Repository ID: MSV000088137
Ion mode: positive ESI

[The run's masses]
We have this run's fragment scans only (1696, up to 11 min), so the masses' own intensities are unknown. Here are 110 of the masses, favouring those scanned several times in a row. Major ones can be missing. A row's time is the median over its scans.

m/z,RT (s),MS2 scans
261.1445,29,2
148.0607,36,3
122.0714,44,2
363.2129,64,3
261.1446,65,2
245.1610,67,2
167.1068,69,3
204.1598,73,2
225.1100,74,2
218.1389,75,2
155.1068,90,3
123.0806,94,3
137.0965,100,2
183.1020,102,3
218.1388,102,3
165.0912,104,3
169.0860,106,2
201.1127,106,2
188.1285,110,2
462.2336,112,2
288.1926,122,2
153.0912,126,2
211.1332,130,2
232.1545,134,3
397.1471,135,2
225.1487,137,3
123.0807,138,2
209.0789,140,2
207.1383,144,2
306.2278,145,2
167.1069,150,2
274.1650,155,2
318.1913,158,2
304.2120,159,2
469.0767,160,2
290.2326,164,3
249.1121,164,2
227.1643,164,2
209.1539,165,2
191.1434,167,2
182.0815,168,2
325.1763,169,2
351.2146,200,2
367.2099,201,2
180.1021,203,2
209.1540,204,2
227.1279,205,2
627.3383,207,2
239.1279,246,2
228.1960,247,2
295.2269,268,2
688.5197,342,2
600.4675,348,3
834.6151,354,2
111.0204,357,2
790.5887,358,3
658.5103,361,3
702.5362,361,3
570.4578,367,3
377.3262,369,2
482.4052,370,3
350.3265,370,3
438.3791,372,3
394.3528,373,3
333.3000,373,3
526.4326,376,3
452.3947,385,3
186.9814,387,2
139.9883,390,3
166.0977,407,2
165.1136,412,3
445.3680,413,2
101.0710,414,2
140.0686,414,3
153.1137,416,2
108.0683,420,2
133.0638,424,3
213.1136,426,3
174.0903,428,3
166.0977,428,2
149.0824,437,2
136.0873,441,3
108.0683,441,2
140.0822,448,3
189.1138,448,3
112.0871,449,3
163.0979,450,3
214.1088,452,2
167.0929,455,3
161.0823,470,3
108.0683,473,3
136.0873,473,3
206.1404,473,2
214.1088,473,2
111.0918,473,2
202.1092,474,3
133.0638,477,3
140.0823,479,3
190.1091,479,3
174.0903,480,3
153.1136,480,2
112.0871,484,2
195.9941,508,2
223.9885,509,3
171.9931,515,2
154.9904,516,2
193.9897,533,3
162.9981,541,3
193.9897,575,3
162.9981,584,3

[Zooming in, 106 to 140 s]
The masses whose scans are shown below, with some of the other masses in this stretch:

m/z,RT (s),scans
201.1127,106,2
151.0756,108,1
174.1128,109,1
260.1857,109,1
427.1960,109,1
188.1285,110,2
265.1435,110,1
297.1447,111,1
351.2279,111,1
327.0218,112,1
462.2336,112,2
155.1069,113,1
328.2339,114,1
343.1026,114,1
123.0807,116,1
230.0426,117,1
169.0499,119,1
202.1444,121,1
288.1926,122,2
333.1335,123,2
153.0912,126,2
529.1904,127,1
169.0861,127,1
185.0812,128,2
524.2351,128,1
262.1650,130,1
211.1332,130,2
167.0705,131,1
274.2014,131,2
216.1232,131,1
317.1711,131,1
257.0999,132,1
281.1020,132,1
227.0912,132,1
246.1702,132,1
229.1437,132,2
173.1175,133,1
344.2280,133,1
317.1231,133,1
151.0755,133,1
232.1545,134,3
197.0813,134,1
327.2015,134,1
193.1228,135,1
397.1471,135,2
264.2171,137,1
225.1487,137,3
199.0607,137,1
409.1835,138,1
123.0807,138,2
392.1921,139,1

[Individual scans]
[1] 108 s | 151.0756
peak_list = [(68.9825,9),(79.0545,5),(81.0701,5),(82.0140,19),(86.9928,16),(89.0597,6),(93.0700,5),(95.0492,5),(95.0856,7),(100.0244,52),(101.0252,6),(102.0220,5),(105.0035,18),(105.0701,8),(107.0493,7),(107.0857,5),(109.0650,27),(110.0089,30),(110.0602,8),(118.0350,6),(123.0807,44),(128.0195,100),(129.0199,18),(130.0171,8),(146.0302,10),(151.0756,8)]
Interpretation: Composition C9H11O2+; not identified further. Some main peaks are unassigned, so the spectrum may be mixed.

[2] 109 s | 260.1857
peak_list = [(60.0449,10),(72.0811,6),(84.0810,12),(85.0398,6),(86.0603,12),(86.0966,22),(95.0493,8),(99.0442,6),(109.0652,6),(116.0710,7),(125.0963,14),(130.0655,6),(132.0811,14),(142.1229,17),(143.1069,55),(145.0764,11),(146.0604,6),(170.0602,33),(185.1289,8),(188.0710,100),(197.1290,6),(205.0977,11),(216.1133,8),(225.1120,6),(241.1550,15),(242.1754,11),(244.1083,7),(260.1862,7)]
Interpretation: Composition C13H26NO4+; not identified further. Some main peaks are unassigned, so the spectrum may be mixed.

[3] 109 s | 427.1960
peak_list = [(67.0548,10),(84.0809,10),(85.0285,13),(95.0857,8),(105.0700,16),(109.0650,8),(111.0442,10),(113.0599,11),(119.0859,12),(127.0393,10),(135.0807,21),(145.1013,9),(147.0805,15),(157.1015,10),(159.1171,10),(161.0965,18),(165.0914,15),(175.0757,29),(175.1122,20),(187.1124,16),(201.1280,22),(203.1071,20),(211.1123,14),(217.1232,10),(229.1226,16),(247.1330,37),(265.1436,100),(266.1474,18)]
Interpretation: Likely formula C21H30O9 ([M+H]+, ion C21H31O9+). (p = 0.87).
Fragment ions: 67.0548 = C5H7+; 85.0285 = C4H5O2+; 95.0857 = C7H11+; 105.0700 = C8H9+; 109.0650 = C7H9O+; 111.0442 = C6H7O2+; 113.0599 = C6H9O2+; 119.0859 = C9H11+; 127.0393 = C6H7O3+; 135.0807 = C9H11O+; 145.1013 = C11H13+; 147.0805 = C10H11O+; 157.1015 = C12H13+; 159.1171 = C12H15+; 161.0965 = C11H13O+; 165.0914 = C10H13O2+; 175.0757 = C11H11O2+; 175.1122 = C12H15O+; 187.1124 = C13H15O+; 201.1280 = C14H17O+; 203.1071 = C13H15O2+; 211.1123 = C15H15O+; 217.1232 = C14H17O2+; 229.1226 = C15H17O2+; 247.1330 = C15H19O3+; 265.1436 = C15H21O4+

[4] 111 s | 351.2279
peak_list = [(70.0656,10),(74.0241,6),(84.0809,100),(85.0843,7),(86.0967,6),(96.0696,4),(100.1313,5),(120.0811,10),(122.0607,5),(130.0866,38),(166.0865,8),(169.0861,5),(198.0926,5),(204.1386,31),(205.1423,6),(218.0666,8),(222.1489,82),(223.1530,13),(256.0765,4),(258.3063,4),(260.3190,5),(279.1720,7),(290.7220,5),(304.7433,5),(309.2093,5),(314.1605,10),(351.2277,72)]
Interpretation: Tentative formulas, best first: C19H31N2O4+, score 0.63. The first would be C19H30N2O4 as [M+H]+. Assuming C19H31N2O4+: assigned ions: 222.1489 C13H20NO2+, 204.1386 C13H18NO+, 169.0861 C9H13O3+, 166.0865 C9H12NO2+, 130.0866 C6H12NO2+, 122.0607 C7H8NO+, 120.0811 C8H10N+, 86.0967 C5H12N+, 84.0809 C5H10N+, 74.0241 C2H4NO2+, 70.0656 C4H8N+. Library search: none.

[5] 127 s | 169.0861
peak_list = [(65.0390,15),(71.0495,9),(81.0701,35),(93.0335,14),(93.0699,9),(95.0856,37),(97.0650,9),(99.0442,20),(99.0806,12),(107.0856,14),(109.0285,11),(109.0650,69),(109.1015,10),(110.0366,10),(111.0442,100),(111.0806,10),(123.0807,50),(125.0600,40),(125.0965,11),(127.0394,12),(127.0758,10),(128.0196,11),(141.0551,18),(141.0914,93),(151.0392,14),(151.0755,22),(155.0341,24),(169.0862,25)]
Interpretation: Likely formula C9H12O3 ([M+H]+, ion C9H13O3+). (p = 0.85).
Ranked candidates for C9H12O3 [M+H]+: Epoxyoxophorone, CC1(C)CC(=O)C2OC2(C)C1=O, p=0.14; 3-[(E)-pent-3-en-2-yl]oxolane-2,5-dione, CC=CC(C)C1CC(=O)OC1=O, p=0.05; 2-(3-oxobutyl)cyclopentane-1,3-dione, CC(=O)CCC1C(=O)CCC1=O, p=0.05; 8-oxaspiro[4.5]decane-7,9-dione, O=C1CC2(CCCC2)CC(=O)O1, p=0.04; 3-butylidene-4-methyloxolane-2,5-dione, CCCC=C1C(=O)OC(=O)C1C, p=0.03; none of these, p=0.69
Fragment ions: 65.0390 = C5H5+; 71.0495 = C4H7O+ loss of C5H6O2; 81.0701 = C6H9+ loss of C3H4O3; 93.0335 = C6H5O+ loss of C3H8O2; 93.0699 = C7H9+ loss of C2H4O3; 95.0856 = C7H11+ loss of C2H2O3; 97.0650 = C6H9O+ loss of C3H4O2; 99.0442 = C5H7O2+ loss of C4H6O; 99.0806 = C6H11O+ loss of C3H2O2; 107.0856 = C8H11+ loss of CH2O3; 109.0285 = C6H5O2+ loss of C3H8O; 109.0650 = C7H9O+ loss of C2H4O2; 111.0442 = C6H7O2+ loss of C3H6O; 111.0806 = C7H11O+ loss of C2H2O2; 123.0807 = C8H11O+ loss of CH2O2; 125.0600 = C7H9O2+ loss of C2H4O; 125.0965 = C8H13O+ loss of CO2; 127.0394 = C6H7O3+ loss of C3H6; 127.0758 = C7H11O2+ loss of C2H2O; 141.0551 = C7H9O3+ loss of C2H4; 141.0914 = C8H13O2+ loss of CO; 151.0755 = C9H11O2+ loss of H2O; 169.0862 = precursor

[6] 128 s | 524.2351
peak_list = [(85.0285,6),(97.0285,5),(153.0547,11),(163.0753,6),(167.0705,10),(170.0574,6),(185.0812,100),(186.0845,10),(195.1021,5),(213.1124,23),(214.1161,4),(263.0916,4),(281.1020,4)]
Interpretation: Likely formula C22H34O13 ([M+NH4]+, ion C22H38NO13+). (p = 0.98).
Fragment ions: 85.0285 = C4H5O2+; 97.0285 = C5H5O2+; 153.0547 = C8H9O3+; 163.0753 = C10H11O2+; 167.0705 = C9H11O3+; 185.0812 = C9H13O4+; 195.1021 = C11H15O3+; 213.1124 = C11H17O4+; 263.0916 = C14H15O5+; 281.1020 = C14H17O6+

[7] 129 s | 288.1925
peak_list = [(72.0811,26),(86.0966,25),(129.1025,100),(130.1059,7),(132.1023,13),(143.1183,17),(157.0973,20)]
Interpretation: Level 3: related to the [M+H]+ ion of ValylIsoleucine, CCC(C)C(NC(=O)C(N)C(C)C)C(=O)O, with +C2H3NO (+57.0215 Da). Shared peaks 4, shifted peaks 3. Likely C13H25N3O4, observed as [M+H]+. The link is tentative.
Fragment ions: 72.0811 = C4H10N+; 86.0966 = C5H12N+; 129.1025 = C6H13N2O+; 132.1023 = C6H14NO2+; 143.1183 = C7H15N2O+

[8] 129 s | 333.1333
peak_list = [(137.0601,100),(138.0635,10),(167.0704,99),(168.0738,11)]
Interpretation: Composition C18H21O6+; not identified further. (p = 1.00).
Fragment ions: 137.0601 = C8H9O2+; 167.0704 = C9H11O3+

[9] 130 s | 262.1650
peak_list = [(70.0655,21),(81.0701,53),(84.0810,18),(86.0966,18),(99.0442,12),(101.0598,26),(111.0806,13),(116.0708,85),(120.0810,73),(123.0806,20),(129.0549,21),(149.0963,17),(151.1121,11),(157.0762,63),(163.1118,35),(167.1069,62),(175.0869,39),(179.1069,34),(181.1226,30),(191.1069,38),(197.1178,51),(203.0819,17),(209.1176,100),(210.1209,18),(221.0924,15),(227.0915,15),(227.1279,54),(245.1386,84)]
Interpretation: Composition C12H24NO5+; not identified further. (p = 1.00).
Fragment ions: 81.0701 = C6H9+; 99.0442 = C5H7O2+; 101.0598 = C5H9O2+; 111.0806 = C7H11O+; 123.0806 = C8H11O+; 129.0549 = C6H9O3+; 149.0963 = C10H13O+; 151.1121 = C10H15O+; 163.1118 = C11H15O+; 167.1069 = C10H15O2+; 179.1069 = C11H15O2+; 181.1226 = C11H17O2+; 191.1069 = C12H15O2+; 197.1178 = C11H17O3+; 209.1176 = C12H17O3+ loss of 2 H2O + NH3; 227.1279 = C12H19O4+ loss of H2O + NH3; 245.1386 = C12H21O5+ loss of NH3

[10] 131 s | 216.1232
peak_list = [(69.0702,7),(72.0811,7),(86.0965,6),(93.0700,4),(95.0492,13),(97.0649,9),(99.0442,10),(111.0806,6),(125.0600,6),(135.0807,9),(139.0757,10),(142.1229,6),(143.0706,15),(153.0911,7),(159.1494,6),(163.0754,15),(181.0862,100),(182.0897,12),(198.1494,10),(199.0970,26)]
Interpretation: Composition C10H18NO4+; not identified further. (p = 1.00).
Fragment ions: 69.0702 = C5H9+; 93.0700 = C7H9+; 95.0492 = C6H7O+; 97.0649 = C6H9O+; 99.0442 = C5H7O2+; 111.0806 = C7H11O+; 125.0600 = C7H9O2+ loss of C3H9NO2; 135.0807 = C9H11O+; 139.0757 = C8H11O2+ loss of C2H7NO2; 143.0706 = C7H11O3+ loss of C3H7NO; 153.0911 = C9H13O2+ loss of CH5NO2; 163.0754 = C10H11O2+ loss of 2 H2O + NH3; 181.0862 = C10H13O3+ loss of H2O + NH3; 199.0970 = C10H15O4+ loss of NH3

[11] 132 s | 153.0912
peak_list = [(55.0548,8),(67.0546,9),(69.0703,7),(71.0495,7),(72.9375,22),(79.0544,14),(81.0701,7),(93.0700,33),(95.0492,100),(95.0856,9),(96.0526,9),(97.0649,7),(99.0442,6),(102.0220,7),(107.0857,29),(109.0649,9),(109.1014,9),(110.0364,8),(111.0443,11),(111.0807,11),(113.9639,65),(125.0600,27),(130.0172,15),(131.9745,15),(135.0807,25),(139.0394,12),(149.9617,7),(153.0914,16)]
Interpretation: Composition C9H13O2+; not identified further. (p = 0.99).
Fragment ions: 55.0548 = C4H7+ loss of C5H6O2; 67.0546 = C5H7+ loss of C4H6O2; 69.0703 = C5H9+ loss of C4H4O2; 71.0495 = C4H7O+ loss of C5H6O; 79.0544 = C6H7+ loss of C3H6O2; 81.0701 = C6H9+ loss of C3H4O2; 93.0700 = C7H9+ loss of C2H4O2; 95.0492 = C6H7O+ loss of C3H6O; 95.0856 = C7H11+ loss of C2H2O2; 97.0649 = C6H9O+ loss of C3H4O; 99.0442 = C5H7O2+ loss of C4H6; 107.0857 = C8H11+ loss of CH2O2; 109.0649 = C7H9O+ loss of C2H4O; 109.1014 = C8H13+ loss of CO2; 111.0443 = C6H7O2+ loss of C3H6; 111.0807 = C7H11O+ loss of C2H2O; 125.0600 = C7H9O2+ loss of C2H4; 135.0807 = C9H11O+ loss of H2O; 153.0914 = precursor

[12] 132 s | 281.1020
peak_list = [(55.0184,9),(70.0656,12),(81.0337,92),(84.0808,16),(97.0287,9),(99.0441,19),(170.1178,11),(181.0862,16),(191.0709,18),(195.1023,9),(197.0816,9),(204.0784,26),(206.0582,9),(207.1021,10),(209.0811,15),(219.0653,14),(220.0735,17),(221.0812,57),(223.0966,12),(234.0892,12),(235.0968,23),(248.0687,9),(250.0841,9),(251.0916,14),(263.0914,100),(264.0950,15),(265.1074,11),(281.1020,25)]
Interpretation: Formula only (level 4): ion C14H17O6+; adduct uncertain.
Fragment ions: 55.0184 = C3H3O+; 81.0337 = C5H5O+; 97.0287 = C5H5O2+; 99.0441 = C5H7O2+; 181.0862 = C10H13O3+; 191.0709 = C11H11O3+ loss of C3H6O3; 195.1023 = C11H15O3+ loss of C3H2O3; 197.0816 = C10H13O4+ loss of C4H4O2; 204.0784 = C12H12O3+•; 207.1021 = C12H15O3+ loss of C2H2O3; 209.0811 = C11H13O4+ loss of C3H4O2; 219.0653 = C12H11O4+ loss of C2H6O2; 220.0735 = C12H12O4+•; 221.0812 = C12H13O4+ loss of C2H4O2; 223.0966 = C12H15O4+ loss of C2H2O2; 234.0892 = C13H14O4+•; 235.0968 = C13H15O4+ loss of CH2O2; 251.0916 = C13H15O5+ loss of CH2O; 263.0914 = C14H15O5+ loss of H2O; 281.1020 = precursor

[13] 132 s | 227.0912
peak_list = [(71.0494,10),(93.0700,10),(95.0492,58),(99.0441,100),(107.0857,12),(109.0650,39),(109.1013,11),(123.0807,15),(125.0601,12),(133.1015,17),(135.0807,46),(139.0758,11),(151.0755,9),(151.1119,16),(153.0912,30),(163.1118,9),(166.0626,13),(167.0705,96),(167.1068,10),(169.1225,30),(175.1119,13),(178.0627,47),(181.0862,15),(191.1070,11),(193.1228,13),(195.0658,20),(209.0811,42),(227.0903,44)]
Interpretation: Composition C11H15O5+; not identified further. (p = 0.99).
Fragment ions: 71.0494 = C4H7O+; 93.0700 = C7H9+; 95.0492 = C6H7O+; 99.0441 = C5H7O2+; 107.0857 = C8H11+; 109.0650 = C7H9O+; 109.1013 = C8H13+; 123.0807 = C8H11O+; 125.0601 = C7H9O2+; 135.0807 = C9H11O+ loss of C2H4O4; 139.0758 = C8H11O2+ loss of C3H4O3; 151.0755 = C9H11O2+ loss of C2H4O3; 153.0912 = C9H13O2+ loss of C2H2O3; 166.0626 = C9H10O3+•; 167.0705 = C9H11O3+ loss of C2H4O2; 178.0627 = C10H10O3+•; 181.0862 = C10H13O3+ loss of CH2O2; 195.0658 = C10H11O4+ loss of CH4O; 209.0811 = C11H13O4+ loss of H2O; 227.0903 = precursor

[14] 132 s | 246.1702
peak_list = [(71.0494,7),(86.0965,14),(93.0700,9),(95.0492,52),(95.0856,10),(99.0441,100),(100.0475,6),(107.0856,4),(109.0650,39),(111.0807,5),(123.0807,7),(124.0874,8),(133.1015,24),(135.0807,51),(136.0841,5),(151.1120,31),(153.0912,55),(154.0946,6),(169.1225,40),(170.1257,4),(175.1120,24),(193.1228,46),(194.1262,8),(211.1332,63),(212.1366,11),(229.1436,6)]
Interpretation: Composition C12H24NO4+; not identified further. (p = 1.00).
Fragment ions: 71.0494 = C4H7O+; 93.0700 = C7H9+; 95.0492 = C6H7O+; 95.0856 = C7H11+; 99.0441 = C5H7O2+; 107.0856 = C8H11+; 109.0650 = C7H9O+; 111.0807 = C7H11O+; 123.0807 = C8H11O+; 133.1015 = C10H13+; 135.0807 = C9H11O+; 151.1120 = C10H15O+; 153.0912 = C9H13O2+; 169.1225 = C10H17O2+ loss of C2H7NO2; 175.1120 = C12H15O+; 193.1228 = C12H17O2+ loss of 2 H2O + NH3; 211.1332 = C12H19O3+ loss of H2O + NH3; 229.1436 = C12H21O4+ loss of NH3

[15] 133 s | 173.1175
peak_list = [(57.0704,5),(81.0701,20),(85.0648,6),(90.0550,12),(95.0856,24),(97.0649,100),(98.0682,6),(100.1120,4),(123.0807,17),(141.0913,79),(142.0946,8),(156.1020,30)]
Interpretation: Likely formula C9H16O3 ([M+H]+, ion C9H17O3+). (p = 0.94).
Ranked candidates for C9H16O3 [M+H]+: methyl 3-(oxan-3-yl)propanoate, COC(=O)CCC1CCCOC1, p=0.11; none of these, p=0.89
Fragment ions: 57.0704 = C4H9+; 81.0701 = C6H9+ loss of C3H8O3; 85.0648 = C5H9O+ loss of C4H8O2; 95.0856 = C7H11+ loss of C2H6O3; 97.0649 = C6H9O+ loss of C3H8O2; 123.0807 = C8H11O+; 141.0913 = C8H13O2+ loss of CH4O

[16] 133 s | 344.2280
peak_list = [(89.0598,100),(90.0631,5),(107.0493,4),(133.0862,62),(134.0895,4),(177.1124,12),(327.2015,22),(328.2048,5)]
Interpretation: heptaethylene glycol, OCCOCCOCCOCCOCCOCCOCCO; C14H30O8, [M+NH4]+. No standard was run. (p = 0.96).
Ranked candidates for C14H30O8 [M+NH4]+: heptaethylene glycol, OCCOCCOCCOCCOCCOCCOCCO, p=0.96; none of these, p=0.04
Fragment ions: 89.0598 = C4H9O2+ (piece *CCOCCO); 107.0493 = C7H7O+; 133.0862 = C6H13O3+ (piece *CCOCCOCCO); 177.1124 = C8H17O4+ (piece *CCOCCOCCOCCO); 327.2015 = C14H31O8+ loss of NH3

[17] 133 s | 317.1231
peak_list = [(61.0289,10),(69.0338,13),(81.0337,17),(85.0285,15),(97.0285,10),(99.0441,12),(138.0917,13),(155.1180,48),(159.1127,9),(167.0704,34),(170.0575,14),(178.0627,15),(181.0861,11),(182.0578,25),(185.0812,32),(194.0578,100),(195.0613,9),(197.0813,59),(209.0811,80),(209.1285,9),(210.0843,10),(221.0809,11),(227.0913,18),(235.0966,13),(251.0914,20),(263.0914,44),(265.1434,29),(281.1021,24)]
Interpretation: Likely formula C14H20O8 ([M+H]+, ion C14H21O8+). (p = 0.92).
Fragment ions: 61.0289 = C2H5O2+; 69.0338 = C4H5O+; 81.0337 = C5H5O+; 85.0285 = C4H5O2+; 97.0285 = C5H5O2+; 99.0441 = C5H7O2+; 167.0704 = C9H11O3+; 170.0575 = C8H10O4+•; 178.0627 = C10H10O3+•; 181.0861 = C10H13O3+; 182.0578 = C9H10O4+•; 185.0812 = C9H13O4+; 194.0578 = C10H10O4+•; 197.0813 = C10H13O4+; 209.0811 = C11H13O4+; 221.0809 = C12H13O4+; 227.0913 = C11H15O5+ loss of C3H6O3; 235.0966 = C13H15O4+; 251.0914 = C13H15O5+; 263.0914 = C14H15O5+ loss of 3 H2O; 281.1021 = C14H17O6+ loss of 2 H2O

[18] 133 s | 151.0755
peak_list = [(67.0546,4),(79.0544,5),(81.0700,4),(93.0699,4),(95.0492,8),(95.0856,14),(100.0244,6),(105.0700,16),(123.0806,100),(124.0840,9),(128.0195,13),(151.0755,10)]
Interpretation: Composition C9H11O2+; not identified further. (p = 0.96).
Fragment ions: 67.0546 = C5H7+ loss of C4H4O2; 79.0544 = C6H7+ loss of C3H4O2; 81.0700 = C6H9+ loss of C3H2O2; 93.0699 = C7H9+ loss of C2H2O2; 95.0492 = C6H7O+ loss of C3H4O; 95.0856 = C7H11+ loss of C2O2; 105.0700 = C8H9+ loss of CH2O2; 123.0806 = C8H11O+ loss of CO; 151.0755 = precursor

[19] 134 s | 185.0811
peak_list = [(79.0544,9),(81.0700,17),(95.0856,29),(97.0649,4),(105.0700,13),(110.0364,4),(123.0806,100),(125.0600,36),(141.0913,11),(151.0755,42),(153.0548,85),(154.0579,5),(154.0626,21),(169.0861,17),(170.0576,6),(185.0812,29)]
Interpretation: Composition C9H13O4+; not identified further. (p = 1.00).
Fragment ions: 79.0544 = C6H7+; 81.0700 = C6H9+; 95.0856 = C7H11+ loss of C2H2O4; 97.0649 = C6H9O+ loss of C3H4O3; 105.0700 = C8H9+ loss of CH4O4; 123.0806 = C8H11O+ loss of CH2O3; 125.0600 = C7H9O2+ loss of C2H4O2; 141.0913 = C8H13O2+ loss of CO2; 153.0548 = C8H9O3+ loss of CH4O; 154.0626 = C8H10O3+•; 185.0812 = precursor

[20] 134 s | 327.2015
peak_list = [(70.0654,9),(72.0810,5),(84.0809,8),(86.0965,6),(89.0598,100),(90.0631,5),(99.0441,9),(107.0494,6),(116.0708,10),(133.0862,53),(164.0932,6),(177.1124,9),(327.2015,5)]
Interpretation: Comes out with scan 16, and together they fit one molecule, C14H30O8, as [M+NH4]+ there and [M+H]+ here. heptaethylene glycol, OCCOCCOCCOCCOCCOCCOCCO; C14H30O8, [M+H]+. No standard was run. (p = 0.95).
Ranked candidates for C14H30O8 [M+H]+: heptaethylene glycol, OCCOCCOCCOCCOCCOCCOCCO, p=0.95; none of these, p=0.05
Fragment ions: 89.0598 = C4H9O2+ (piece *CCOCCO); 99.0441 = C5H7O2+; 107.0494 = C7H7O+; 133.0862 = C6H13O3+ (piece *CCOCCOCCO); 177.1124 = C8H17O4+ (piece *CCOCCOCCOCCO); 327.2015 = precursor

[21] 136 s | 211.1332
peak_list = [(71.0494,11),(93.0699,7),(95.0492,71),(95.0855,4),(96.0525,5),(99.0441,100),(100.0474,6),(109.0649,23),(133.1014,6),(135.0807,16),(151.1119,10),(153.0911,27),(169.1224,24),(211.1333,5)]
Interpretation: Composition C12H19O3+; not identified further. (p = 1.00).
Fragment ions: 71.0494 = C4H7O+; 93.0699 = C7H9+; 95.0492 = C6H7O+; 95.0855 = C7H11+; 99.0441 = C5H7O2+; 109.0649 = C7H9O+; 133.1014 = C10H13+ loss of C2H6O3; 135.0807 = C9H11O+ loss of C3H8O2; 151.1119 = C10H15O+ loss of C2H4O2; 153.0911 = C9H13O2+ loss of C3H6O; 169.1224 = C10H17O2+ loss of C2H2O; 211.1333 = precursor

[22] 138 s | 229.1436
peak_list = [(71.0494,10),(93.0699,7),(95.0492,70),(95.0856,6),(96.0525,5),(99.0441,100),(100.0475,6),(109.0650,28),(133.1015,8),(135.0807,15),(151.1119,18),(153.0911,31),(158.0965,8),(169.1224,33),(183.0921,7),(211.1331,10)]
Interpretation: Likely formula C12H20O4 ([M+H]+, ion C12H21O4+). (p = 0.95).
Fragment ions: 71.0494 = C4H7O+; 93.0699 = C7H9+; 95.0492 = C6H7O+; 95.0856 = C7H11+; 99.0441 = C5H7O2+; 109.0650 = C7H9O+; 133.1015 = C10H13+; 135.0807 = C9H11O+; 151.1119 = C10H15O+ loss of C2H6O3; 153.0911 = C9H13O2+ loss of C3H8O2; 169.1224 = C10H17O2+ loss of C2H4O2; 211.1331 = C12H19O3+ loss of H2O

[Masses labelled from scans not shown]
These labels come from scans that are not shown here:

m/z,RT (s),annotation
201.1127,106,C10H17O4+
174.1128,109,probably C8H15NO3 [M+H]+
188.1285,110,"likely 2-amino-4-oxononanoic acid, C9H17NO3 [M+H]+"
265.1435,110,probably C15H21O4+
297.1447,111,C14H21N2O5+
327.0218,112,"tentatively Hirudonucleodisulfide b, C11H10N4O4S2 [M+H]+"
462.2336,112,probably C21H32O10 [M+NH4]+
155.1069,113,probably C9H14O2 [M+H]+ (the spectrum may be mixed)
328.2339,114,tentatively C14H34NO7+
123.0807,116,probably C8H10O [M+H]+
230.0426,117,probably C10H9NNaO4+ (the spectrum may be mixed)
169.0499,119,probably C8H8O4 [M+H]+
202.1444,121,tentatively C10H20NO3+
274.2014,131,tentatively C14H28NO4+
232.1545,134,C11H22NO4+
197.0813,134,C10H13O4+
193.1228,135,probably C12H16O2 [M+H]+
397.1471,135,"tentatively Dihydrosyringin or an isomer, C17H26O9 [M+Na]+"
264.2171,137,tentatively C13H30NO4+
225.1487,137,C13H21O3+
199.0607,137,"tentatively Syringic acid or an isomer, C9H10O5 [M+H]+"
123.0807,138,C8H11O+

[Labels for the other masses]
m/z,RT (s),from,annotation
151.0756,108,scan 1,probably C9H11O2+ (the spectrum may be mixed)
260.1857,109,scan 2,probably C13H26NO4+ (the spectrum may be mixed)
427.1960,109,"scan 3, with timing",probably [M+H-H2O]+ of the molecule that gives 462.2336 (C21H32O10)
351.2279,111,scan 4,unknown
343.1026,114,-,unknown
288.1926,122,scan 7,probably C13H25N3O4 [M+H]+
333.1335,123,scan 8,C18H21O6+
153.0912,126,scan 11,C9H13O2+
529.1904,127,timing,probably [M+Na]+ of the molecule that gives 524.2351 (C22H34O13)
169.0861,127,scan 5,probably C9H12O3 [M+H]+
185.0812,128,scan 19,C9H13O4+
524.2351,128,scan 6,probably C22H34O13 [M+NH4]+
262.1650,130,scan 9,C12H24NO5+
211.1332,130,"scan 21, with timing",probably [M+H-H2O]+ of the molecule that gives 229.1437 (C12H20O4)
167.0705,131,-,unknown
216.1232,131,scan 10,C10H18NO4+
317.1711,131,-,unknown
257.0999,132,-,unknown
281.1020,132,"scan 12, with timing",probably [M+H-2H2O]+ of the molecule that gives 317.1231 (C14H20O8)
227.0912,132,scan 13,C11H15O5+
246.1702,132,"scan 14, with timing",probably [M+NH4]+ of the molecule that gives 229.1437 (C12H20O4)
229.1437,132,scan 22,probably C12H20O4 [M+H]+
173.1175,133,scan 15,probably C9H16O3 [M+H]+
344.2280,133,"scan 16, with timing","probably [M+NH4]+ of the molecule that gives 327.2015 (heptaethylene glycol), usually a lab contaminant"
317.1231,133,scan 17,probably C14H20O8 [M+H]+
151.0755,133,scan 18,C9H11O2+
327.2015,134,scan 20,"heptaethylene glycol, C14H30O8 [M+H]+, usually a lab contaminant"
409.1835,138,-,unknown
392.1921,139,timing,probably [M+NH4]+ of the molecule that gives 397.1471 (tentatively Dihydrosyringin or an isomer)

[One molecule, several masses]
- At 112 s, 2 masses probably come from one molecule, C21H32O10: 462.2336 [M+NH4]+ and 427.1960 [M+H-H2O]+.
- At 128 s, 2 masses probably come from one molecule, C22H34O13: 524.2351 [M+NH4]+ and 529.1904 [M+Na]+.
- At 132 s, 3 masses probably come from one molecule, C12H20O4: 229.1437 [M+H]+, 246.1702 [M+NH4]+ and 211.1332 [M+H-H2O]+.
- At 133 s, 2 masses probably come from one molecule, C14H20O8: 317.1231 [M+H]+ and 281.1020 [M+H-2H2O]+.
- At 134 s, 2 masses probably come from one molecule, heptaethylene glycol (C14H30O8), usually a lab contaminant: 327.2015 [M+H]+ and 344.2280 [M+NH4]+.
- At 135 s, 2 masses probably come from one molecule, tentatively Dihydrosyringin or an isomer (C17H26O9): 397.1471 [M+Na]+ and 392.1921 [M+NH4]+.